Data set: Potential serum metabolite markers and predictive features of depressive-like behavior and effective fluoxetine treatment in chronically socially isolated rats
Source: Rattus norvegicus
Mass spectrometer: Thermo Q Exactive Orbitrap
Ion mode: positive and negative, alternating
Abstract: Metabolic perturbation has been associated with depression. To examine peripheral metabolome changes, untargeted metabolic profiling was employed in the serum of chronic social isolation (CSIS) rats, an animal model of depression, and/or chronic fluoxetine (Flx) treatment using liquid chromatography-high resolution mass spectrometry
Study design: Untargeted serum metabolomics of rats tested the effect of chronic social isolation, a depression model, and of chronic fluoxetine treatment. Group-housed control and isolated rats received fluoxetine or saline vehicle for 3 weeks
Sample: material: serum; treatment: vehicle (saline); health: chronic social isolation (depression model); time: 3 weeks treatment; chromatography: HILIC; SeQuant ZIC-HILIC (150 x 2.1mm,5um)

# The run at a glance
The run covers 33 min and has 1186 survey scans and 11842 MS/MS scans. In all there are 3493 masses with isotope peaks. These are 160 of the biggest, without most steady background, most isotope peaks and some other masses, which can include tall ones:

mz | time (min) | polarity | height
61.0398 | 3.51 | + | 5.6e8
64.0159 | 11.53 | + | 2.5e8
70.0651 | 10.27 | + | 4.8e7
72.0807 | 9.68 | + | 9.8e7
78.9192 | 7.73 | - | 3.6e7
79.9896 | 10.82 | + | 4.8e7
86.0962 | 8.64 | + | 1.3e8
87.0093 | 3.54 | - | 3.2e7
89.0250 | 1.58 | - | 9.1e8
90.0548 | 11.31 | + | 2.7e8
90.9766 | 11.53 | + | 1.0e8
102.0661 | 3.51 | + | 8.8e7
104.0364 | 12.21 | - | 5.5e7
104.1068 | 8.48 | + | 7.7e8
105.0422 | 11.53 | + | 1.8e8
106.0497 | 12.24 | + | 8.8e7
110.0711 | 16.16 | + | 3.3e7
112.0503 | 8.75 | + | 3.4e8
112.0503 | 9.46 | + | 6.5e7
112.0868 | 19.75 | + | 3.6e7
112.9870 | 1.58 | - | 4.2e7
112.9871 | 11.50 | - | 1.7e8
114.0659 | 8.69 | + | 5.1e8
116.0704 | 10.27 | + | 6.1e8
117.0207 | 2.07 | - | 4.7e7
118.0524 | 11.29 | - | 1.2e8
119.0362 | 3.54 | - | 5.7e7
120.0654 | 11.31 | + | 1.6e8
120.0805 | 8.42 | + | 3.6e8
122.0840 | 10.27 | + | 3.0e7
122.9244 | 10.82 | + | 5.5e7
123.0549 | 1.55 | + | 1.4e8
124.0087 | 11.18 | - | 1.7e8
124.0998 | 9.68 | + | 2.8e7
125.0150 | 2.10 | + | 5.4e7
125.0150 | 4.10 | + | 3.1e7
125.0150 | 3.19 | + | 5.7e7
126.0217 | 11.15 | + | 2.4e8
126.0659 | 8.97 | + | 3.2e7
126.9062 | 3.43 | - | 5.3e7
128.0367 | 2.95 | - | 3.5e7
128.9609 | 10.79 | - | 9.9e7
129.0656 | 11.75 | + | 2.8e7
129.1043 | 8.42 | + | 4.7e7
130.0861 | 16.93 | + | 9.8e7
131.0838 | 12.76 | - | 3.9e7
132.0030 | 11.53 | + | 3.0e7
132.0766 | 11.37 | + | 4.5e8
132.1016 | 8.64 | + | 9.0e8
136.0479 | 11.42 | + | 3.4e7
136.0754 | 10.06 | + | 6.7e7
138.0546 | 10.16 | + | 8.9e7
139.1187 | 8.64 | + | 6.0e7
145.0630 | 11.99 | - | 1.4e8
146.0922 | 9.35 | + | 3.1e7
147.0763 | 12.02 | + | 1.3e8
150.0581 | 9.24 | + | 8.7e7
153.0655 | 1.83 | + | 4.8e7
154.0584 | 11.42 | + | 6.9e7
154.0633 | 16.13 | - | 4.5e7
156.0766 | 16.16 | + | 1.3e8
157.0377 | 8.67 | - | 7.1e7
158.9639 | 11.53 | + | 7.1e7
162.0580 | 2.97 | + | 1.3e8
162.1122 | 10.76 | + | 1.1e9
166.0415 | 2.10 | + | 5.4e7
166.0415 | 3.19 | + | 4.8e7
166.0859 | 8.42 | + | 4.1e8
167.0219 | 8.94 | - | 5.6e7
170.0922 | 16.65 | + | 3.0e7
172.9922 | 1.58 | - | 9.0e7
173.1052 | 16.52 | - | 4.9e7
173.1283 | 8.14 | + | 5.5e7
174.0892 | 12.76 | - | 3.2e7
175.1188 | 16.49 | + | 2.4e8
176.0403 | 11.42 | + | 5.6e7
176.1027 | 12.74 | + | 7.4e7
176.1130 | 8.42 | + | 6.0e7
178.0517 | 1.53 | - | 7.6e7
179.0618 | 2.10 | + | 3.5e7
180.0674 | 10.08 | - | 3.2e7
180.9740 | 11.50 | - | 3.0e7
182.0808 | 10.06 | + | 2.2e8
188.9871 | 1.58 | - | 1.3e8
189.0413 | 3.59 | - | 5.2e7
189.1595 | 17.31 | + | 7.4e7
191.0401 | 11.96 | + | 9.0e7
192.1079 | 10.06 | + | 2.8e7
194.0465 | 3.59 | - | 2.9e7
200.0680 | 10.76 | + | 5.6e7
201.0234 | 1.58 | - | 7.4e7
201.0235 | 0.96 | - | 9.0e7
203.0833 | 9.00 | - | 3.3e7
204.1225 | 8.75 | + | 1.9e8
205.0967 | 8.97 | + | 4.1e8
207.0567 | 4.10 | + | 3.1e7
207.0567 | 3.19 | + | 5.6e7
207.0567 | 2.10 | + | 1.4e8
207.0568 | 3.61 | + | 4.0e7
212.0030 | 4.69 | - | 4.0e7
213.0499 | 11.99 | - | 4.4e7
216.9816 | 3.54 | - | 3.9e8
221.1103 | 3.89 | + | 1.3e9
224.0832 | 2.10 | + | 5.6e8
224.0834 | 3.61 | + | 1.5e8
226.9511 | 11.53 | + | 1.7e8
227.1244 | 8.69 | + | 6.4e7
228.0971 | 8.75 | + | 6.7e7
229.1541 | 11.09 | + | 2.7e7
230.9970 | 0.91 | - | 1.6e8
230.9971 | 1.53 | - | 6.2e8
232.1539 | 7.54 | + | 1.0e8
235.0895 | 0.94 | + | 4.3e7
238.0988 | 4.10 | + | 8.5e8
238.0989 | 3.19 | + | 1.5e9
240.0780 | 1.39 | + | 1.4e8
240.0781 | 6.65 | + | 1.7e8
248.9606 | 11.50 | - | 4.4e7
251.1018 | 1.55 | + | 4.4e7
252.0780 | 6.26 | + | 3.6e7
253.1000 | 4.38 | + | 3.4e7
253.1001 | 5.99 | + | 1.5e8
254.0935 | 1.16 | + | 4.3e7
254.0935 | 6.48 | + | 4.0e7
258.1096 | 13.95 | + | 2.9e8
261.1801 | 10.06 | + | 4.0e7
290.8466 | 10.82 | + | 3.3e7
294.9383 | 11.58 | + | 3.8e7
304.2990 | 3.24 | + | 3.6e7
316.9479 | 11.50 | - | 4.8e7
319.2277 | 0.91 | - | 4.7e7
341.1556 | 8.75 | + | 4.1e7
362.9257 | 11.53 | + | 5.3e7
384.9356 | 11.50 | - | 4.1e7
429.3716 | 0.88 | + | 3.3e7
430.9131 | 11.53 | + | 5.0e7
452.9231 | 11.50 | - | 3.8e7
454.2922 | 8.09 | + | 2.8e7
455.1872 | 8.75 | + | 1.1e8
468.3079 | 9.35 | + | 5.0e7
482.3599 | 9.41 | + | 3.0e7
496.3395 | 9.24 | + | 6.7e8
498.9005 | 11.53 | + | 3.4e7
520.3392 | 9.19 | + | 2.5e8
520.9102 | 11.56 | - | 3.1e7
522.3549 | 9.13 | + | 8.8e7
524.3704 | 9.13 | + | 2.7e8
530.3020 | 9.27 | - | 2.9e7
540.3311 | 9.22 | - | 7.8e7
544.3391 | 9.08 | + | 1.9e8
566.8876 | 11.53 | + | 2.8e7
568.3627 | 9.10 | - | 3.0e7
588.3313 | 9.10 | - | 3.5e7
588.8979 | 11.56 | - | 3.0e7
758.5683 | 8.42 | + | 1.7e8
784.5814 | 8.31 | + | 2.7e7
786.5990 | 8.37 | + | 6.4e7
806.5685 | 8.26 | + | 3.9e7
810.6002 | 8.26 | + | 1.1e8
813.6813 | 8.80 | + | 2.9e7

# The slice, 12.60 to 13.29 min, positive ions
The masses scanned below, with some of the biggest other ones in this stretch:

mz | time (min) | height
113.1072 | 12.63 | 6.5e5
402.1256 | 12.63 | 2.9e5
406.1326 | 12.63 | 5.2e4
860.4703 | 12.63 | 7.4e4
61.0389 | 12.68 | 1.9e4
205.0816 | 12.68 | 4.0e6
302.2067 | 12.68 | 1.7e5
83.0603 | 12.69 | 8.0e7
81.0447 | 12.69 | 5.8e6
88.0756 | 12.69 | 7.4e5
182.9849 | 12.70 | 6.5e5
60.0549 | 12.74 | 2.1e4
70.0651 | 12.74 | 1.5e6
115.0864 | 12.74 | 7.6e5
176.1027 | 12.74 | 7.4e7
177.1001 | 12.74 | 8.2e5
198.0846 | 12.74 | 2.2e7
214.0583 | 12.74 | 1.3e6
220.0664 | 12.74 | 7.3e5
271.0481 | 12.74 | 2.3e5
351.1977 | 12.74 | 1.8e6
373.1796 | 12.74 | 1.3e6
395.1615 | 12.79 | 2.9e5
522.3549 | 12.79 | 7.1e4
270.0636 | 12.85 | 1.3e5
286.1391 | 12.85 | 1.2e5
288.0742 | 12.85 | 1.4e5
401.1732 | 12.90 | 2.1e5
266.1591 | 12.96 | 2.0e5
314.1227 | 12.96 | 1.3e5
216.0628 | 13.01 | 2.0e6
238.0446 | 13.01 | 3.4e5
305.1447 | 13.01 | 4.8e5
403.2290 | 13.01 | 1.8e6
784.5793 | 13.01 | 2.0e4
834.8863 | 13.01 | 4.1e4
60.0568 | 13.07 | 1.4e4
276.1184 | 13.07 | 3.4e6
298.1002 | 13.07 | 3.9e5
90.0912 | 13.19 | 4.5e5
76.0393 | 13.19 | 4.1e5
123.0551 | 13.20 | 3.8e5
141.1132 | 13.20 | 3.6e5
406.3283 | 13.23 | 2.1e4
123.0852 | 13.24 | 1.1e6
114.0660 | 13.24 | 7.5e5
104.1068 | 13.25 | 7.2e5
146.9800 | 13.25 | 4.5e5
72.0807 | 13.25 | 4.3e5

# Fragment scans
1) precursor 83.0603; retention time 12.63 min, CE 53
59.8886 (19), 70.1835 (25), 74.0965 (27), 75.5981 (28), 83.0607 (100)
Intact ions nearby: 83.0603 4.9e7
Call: Composition C4H7N2+; not identified further. This scan alone may not settle the call.

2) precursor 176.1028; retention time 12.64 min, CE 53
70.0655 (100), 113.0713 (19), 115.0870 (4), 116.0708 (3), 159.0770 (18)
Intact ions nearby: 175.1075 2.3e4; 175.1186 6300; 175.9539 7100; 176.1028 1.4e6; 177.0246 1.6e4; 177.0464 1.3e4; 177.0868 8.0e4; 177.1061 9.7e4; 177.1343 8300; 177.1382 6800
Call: C6H13N3O3, seen as [M+H]+. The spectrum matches Citrulline, N=C(O)NCCCC(N)C(=O)O (MSI level 2). Class: Organic acids and derivatives > Carboxylic acids and derivatives.
Annotated peaks:
70.0655 C4H8N+ (C2H6N2O3 lost)
113.0713 C5H9N2O+ (CH5NO2 lost)
115.0870 C5H11N2O+ (CH3NO2 lost)
116.0708 C5H10NO2+ (*CCCC(N)C(=O)O)
159.0770 C6H11N2O3+ (NH3 lost)

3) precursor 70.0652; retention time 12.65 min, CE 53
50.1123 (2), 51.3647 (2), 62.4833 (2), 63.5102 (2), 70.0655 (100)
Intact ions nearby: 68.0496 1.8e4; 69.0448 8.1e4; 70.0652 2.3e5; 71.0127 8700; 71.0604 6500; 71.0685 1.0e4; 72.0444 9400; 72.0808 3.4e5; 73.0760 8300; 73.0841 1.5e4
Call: Elutes with scan 2, which has this ion among its fragments, so it may be a piece broken off in the ion source. From this scan alone: Composition C4H8N+; not identified further. This scan alone may not settle the call.

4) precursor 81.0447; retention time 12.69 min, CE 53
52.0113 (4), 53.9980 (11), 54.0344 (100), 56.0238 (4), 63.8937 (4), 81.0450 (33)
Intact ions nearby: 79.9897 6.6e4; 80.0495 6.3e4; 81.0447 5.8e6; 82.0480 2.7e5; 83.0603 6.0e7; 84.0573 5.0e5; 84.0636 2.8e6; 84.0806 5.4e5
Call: C4H5N2+; most likely C4H4N2 as [M+H]+. No structure assigned. Confidence 0.71.
Annotated peaks:
54.0344 C3H4N+ (HCN lost)
81.0450 C4H5N2+ precursor
Structure candidates for C4H4N2 [M+H]+, most likely first:
Pyrimidine, c1cncnc1: 0.37
Pyrazine, c1cnccn1: 0.16
Pyridazine, c1ccnnc1: 0.05
none of these: 0.42

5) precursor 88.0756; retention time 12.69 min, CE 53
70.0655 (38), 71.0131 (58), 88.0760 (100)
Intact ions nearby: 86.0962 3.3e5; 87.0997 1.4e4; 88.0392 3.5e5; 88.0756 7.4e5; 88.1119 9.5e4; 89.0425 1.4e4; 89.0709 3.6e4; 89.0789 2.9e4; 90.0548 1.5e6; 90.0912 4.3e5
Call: C4H10NO+; most likely C4H9NO as [M+H]+. No structure assigned.

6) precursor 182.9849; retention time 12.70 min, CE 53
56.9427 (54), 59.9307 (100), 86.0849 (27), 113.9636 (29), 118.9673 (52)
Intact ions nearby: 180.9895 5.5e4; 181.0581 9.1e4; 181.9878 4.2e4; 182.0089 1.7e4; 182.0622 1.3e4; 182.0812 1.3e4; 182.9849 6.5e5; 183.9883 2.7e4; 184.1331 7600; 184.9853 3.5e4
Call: Reads as inorganic or metal-containing ion. Confidence 0.65.

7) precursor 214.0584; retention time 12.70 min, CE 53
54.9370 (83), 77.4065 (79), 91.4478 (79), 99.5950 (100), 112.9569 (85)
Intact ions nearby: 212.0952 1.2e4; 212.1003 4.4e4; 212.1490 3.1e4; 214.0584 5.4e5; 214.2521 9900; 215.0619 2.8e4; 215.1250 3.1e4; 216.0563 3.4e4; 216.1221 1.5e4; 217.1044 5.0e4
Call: Appears at about the same time as scan 2, and the two masses fit one molecule, C6H13N3O3, as [M+H]+ there and [M+K]+ here. So this ion is probably C6H13KN3O3+.

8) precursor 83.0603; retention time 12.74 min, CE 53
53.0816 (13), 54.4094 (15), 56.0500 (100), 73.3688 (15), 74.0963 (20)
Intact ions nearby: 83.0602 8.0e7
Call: C4H7N2+; most likely C4H6N2 as [M+H]+. No structure assigned. Confidence 0.77.
Annotated peaks:
56.0500 C3H6N+ (HCN lost)
Structure candidates for C4H6N2 [M+H]+, most likely first:
Fomepizole, Cc1cn[nH]c1: 0.37
1-Methylimidazole, Cn1ccnc1: 0.13
4-methylimidazole, Cc1cnc[nH]1: 0.05
none of these: 0.45

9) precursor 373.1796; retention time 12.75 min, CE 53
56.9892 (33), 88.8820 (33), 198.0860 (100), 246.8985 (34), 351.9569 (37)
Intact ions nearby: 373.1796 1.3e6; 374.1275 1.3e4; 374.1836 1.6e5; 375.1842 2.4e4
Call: Appears at about the same time as scan 2, and together they fit one molecule, C6H13N3O3, as [M+H]+ there and [2M+Na]+ here. So this ion is probably C12H26N6NaO6+.

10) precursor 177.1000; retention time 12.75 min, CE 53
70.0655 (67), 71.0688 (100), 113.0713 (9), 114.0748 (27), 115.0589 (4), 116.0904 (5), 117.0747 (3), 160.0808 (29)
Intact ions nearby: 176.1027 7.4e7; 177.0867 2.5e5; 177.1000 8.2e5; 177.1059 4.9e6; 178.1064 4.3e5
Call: Formula: undetermined. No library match. The spectrum may be mixed.

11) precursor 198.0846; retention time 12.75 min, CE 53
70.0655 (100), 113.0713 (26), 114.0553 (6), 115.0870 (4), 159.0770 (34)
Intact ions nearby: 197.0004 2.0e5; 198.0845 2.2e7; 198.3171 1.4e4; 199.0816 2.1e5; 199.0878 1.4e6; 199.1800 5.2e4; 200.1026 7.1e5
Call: Appears at about the same time as scan 2, and together they fit one molecule, C6H13N3O3, as [M+H]+ there and [M+Na]+ here. Likely Citrulline, NC(=O)NCCCC(N)C(=O)O (C6H13N3O3, [M+Na]+). Confidence 0.89. Likely class: Carboxylic acids and derivatives. Another ion of the same compound would help confirm this.
Annotated peaks:
70.0655 C4H8N+ (C2H5N2NaO3 lost)
113.0713 C5H9N2O+ (CH4NNaO2 lost)
114.0553 C5H8NO2+ (CH5N2NaO lost)
159.0770 C6H11N2O3+ (H2NNa lost)

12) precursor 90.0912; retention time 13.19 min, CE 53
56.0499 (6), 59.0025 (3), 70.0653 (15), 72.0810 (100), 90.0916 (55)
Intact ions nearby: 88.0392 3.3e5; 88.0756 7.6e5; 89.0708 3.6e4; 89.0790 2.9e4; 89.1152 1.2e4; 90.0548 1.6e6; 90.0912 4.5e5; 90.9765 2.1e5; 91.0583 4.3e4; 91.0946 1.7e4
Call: Tentatively Dimethylethanolamine, CN(C)CCO (C4H11NO, [M+H]+). Confidence 0.58. Likely class: Organonitrogen compounds. The spectrum may be mixed.
Annotated peaks:
56.0499 C3H6N+
72.0810 C4H10N+ (H2O lost)
90.0916 C4H12NO+ precursor
Structure candidates for C4H11NO [M+H]+, most likely first:
Dimethylethanolamine, CN(C)CCO: 0.58
none of these: 0.42

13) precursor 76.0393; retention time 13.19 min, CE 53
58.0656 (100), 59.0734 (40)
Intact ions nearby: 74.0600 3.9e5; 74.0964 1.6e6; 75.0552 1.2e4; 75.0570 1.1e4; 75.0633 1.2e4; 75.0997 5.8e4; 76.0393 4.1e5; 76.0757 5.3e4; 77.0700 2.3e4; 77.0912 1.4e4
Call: Composition C2H6NO2+; not identified further. Much of the strong signal is not assigned to this ion.

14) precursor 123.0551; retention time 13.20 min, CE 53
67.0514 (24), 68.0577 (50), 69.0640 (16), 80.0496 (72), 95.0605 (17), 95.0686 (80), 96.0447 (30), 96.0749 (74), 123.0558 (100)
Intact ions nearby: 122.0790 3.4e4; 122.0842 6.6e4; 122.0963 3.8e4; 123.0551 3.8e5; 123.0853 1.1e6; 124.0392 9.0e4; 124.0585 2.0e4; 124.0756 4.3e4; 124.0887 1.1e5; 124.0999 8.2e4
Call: Composition C6H7N2O+; not identified further. The spectrum may be mixed.

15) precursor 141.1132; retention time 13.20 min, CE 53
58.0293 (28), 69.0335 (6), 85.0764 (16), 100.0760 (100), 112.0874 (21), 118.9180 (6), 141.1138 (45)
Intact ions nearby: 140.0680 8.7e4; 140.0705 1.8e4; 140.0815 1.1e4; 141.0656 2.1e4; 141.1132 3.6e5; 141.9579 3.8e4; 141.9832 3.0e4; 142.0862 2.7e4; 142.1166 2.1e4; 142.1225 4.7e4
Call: Composition C6H13N4+; not identified further. Much of the strong signal is not assigned to this ion.

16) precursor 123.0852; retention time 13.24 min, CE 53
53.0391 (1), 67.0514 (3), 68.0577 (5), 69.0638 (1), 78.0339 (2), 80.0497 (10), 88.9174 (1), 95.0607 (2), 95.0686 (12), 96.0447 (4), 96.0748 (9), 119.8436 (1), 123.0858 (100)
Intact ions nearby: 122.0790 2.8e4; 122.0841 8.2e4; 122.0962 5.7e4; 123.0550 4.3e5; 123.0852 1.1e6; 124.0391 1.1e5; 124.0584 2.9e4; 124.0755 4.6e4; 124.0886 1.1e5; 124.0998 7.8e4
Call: Losses from the precursor: HCN to 96.0748. Formula: undetermined. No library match.

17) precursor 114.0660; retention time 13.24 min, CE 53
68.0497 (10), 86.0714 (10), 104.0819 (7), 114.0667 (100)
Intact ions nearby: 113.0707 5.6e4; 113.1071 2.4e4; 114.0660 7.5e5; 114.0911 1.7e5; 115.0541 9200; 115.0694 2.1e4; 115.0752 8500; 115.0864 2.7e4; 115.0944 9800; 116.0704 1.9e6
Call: C4H8N3O+; most likely C4H7N3O as [M+H]+. No structure assigned.

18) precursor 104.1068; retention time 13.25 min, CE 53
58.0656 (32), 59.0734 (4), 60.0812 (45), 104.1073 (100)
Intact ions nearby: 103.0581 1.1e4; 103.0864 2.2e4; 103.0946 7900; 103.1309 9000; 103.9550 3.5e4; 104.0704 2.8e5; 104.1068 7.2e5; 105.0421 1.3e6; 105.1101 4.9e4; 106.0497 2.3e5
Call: Tentatively Choline, C[N+](C)(C)CCO (C5H14NO, [M]+). Confidence 0.67. Likely class: Organonitrogen compounds.
Annotated peaks:
58.0656 C3H8N+ (C2H6O lost)
60.0812 C3H10N+ (C2H4O lost)
104.1073 C5H14NO+ precursor
Structure candidates for C5H14NO [M]+, most likely first:
Choline, C[N+](C)(C)CCO: 0.67
none of these: 0.33

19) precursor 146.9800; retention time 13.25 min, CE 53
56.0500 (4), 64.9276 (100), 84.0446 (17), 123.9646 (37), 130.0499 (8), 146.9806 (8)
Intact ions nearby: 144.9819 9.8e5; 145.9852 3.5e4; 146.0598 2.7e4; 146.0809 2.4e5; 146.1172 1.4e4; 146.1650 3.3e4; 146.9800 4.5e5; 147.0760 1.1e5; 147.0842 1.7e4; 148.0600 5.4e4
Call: Reads as inorganic or metal-containing ion. This scan alone may not settle the call. Confidence 0.78.

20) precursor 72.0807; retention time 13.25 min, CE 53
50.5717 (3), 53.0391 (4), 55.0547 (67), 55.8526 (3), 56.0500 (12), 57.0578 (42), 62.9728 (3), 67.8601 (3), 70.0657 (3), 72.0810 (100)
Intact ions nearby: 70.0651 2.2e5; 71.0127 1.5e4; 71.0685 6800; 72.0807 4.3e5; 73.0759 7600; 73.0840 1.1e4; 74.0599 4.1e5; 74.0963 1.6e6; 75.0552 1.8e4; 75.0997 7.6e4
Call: C4H10N+; most likely C4H9N as [M+H]+. No structure assigned. Confidence 0.90.
Annotated peaks:
55.0547 C4H7+ (NH3 lost)
56.0500 C3H6N+ (CH4 lost)
72.0810 C4H10N+ precursor
Structure candidates, most likely first:
Pyrrolidine, C1CCNC1 as [M+H]+: 0.24
1-amino-2-methylpropan-2-ol, CC(C)(O)CN as [M+H-H2O]+: 0.05
none of these: 0.71

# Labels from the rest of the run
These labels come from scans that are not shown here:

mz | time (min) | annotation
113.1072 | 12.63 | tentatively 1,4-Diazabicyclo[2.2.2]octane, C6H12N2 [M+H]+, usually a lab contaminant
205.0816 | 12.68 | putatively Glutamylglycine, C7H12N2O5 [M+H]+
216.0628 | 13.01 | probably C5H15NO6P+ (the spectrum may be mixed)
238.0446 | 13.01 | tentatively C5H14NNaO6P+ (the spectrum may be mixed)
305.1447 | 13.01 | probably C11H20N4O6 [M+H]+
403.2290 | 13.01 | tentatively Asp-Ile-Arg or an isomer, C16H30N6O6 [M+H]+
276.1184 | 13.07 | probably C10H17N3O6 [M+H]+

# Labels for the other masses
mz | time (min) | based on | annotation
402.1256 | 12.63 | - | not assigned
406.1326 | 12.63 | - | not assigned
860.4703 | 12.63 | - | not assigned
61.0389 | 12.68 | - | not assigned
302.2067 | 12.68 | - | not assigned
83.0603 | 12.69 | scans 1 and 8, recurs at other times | probably C4H6N2 [M+H]+ (perhaps background, or a peak's tail)
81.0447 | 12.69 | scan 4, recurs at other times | probably C4H4N2 [M+H]+ (perhaps background, or a peak's tail)
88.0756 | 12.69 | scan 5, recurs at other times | probably C4H9NO [M+H]+ (perhaps background, or a peak's tail)
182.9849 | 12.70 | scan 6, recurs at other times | probably an inorganic or metal-containing ion (perhaps background, or a peak's tail)
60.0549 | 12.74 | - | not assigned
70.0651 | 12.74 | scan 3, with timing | C4H8N+, probably an in-source fragment of the molecule that gives 176.1027 (putatively Citrulline)
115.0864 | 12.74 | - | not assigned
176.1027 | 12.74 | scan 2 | putatively Citrulline, C6H13N3O3 [M+H]+
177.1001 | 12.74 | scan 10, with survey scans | probably an isotope peak of 176.1027
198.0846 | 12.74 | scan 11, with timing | probably [M+Na]+ of the molecule that gives 176.1027 (putatively Citrulline)
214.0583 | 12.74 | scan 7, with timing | probably [M+K]+ of the molecule that gives 176.1027 (putatively Citrulline)
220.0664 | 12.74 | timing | probably [M+2Na-H]+ of the molecule that gives 176.1027 (putatively Citrulline)
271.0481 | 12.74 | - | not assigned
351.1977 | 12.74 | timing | probably [2M+H]+ of the molecule that gives 176.1027 (putatively Citrulline)
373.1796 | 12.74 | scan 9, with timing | probably [2M+Na]+ of the molecule that gives 176.1027 (putatively Citrulline)
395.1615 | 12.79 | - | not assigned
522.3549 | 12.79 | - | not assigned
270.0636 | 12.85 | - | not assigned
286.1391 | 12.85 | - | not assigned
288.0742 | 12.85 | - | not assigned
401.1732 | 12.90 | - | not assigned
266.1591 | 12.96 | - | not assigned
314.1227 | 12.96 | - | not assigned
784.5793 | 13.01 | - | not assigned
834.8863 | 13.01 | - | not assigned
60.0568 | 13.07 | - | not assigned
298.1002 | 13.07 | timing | probably [M+Na]+ of the molecule that gives 276.1184 (C10H17N3O6)
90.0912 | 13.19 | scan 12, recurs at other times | tentatively Dimethylethanolamine, C4H11NO [M+H]+ (the spectrum may be mixed) (perhaps background, or a peak's tail)
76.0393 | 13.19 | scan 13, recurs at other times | probably C2H6NO2+ (the spectrum may be mixed) (perhaps background, or a peak's tail)
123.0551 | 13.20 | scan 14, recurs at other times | probably C6H7N2O+ (the spectrum may be mixed) (perhaps background, or a peak's tail)
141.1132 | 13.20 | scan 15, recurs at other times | probably C6H13N4+ (the spectrum may be mixed) (perhaps background, or a peak's tail)
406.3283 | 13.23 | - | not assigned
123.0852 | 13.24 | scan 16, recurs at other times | not assigned (perhaps background, or a peak's tail)
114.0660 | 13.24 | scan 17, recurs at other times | probably C4H7N3O [M+H]+ (perhaps background, or a peak's tail)
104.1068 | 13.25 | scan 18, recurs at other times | tentatively Choline, C5H14NO [M]+ (perhaps background, or a peak's tail)
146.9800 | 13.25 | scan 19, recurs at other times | probably an inorganic or metal-containing ion (perhaps background, or a peak's tail)
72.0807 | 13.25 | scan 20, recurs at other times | probably C4H9N [M+H]+ (perhaps background, or a peak's tail)

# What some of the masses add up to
- At 12.74 min, 7 masses probably come from one molecule, putatively Citrulline (C6H13N3O3): 176.1027 [M+H]+, 198.0846 [M+Na]+, 214.0583 [M+K]+, 220.0664 [M+2Na-H]+, 351.1977 [2M+H]+, 373.1796 [2M+Na]+ and 70.0651 fragment.
- At 13.07 min, 2 masses probably come from one molecule, C10H17N3O6: 276.1184 [M+H]+ and 298.1002 [M+Na]+.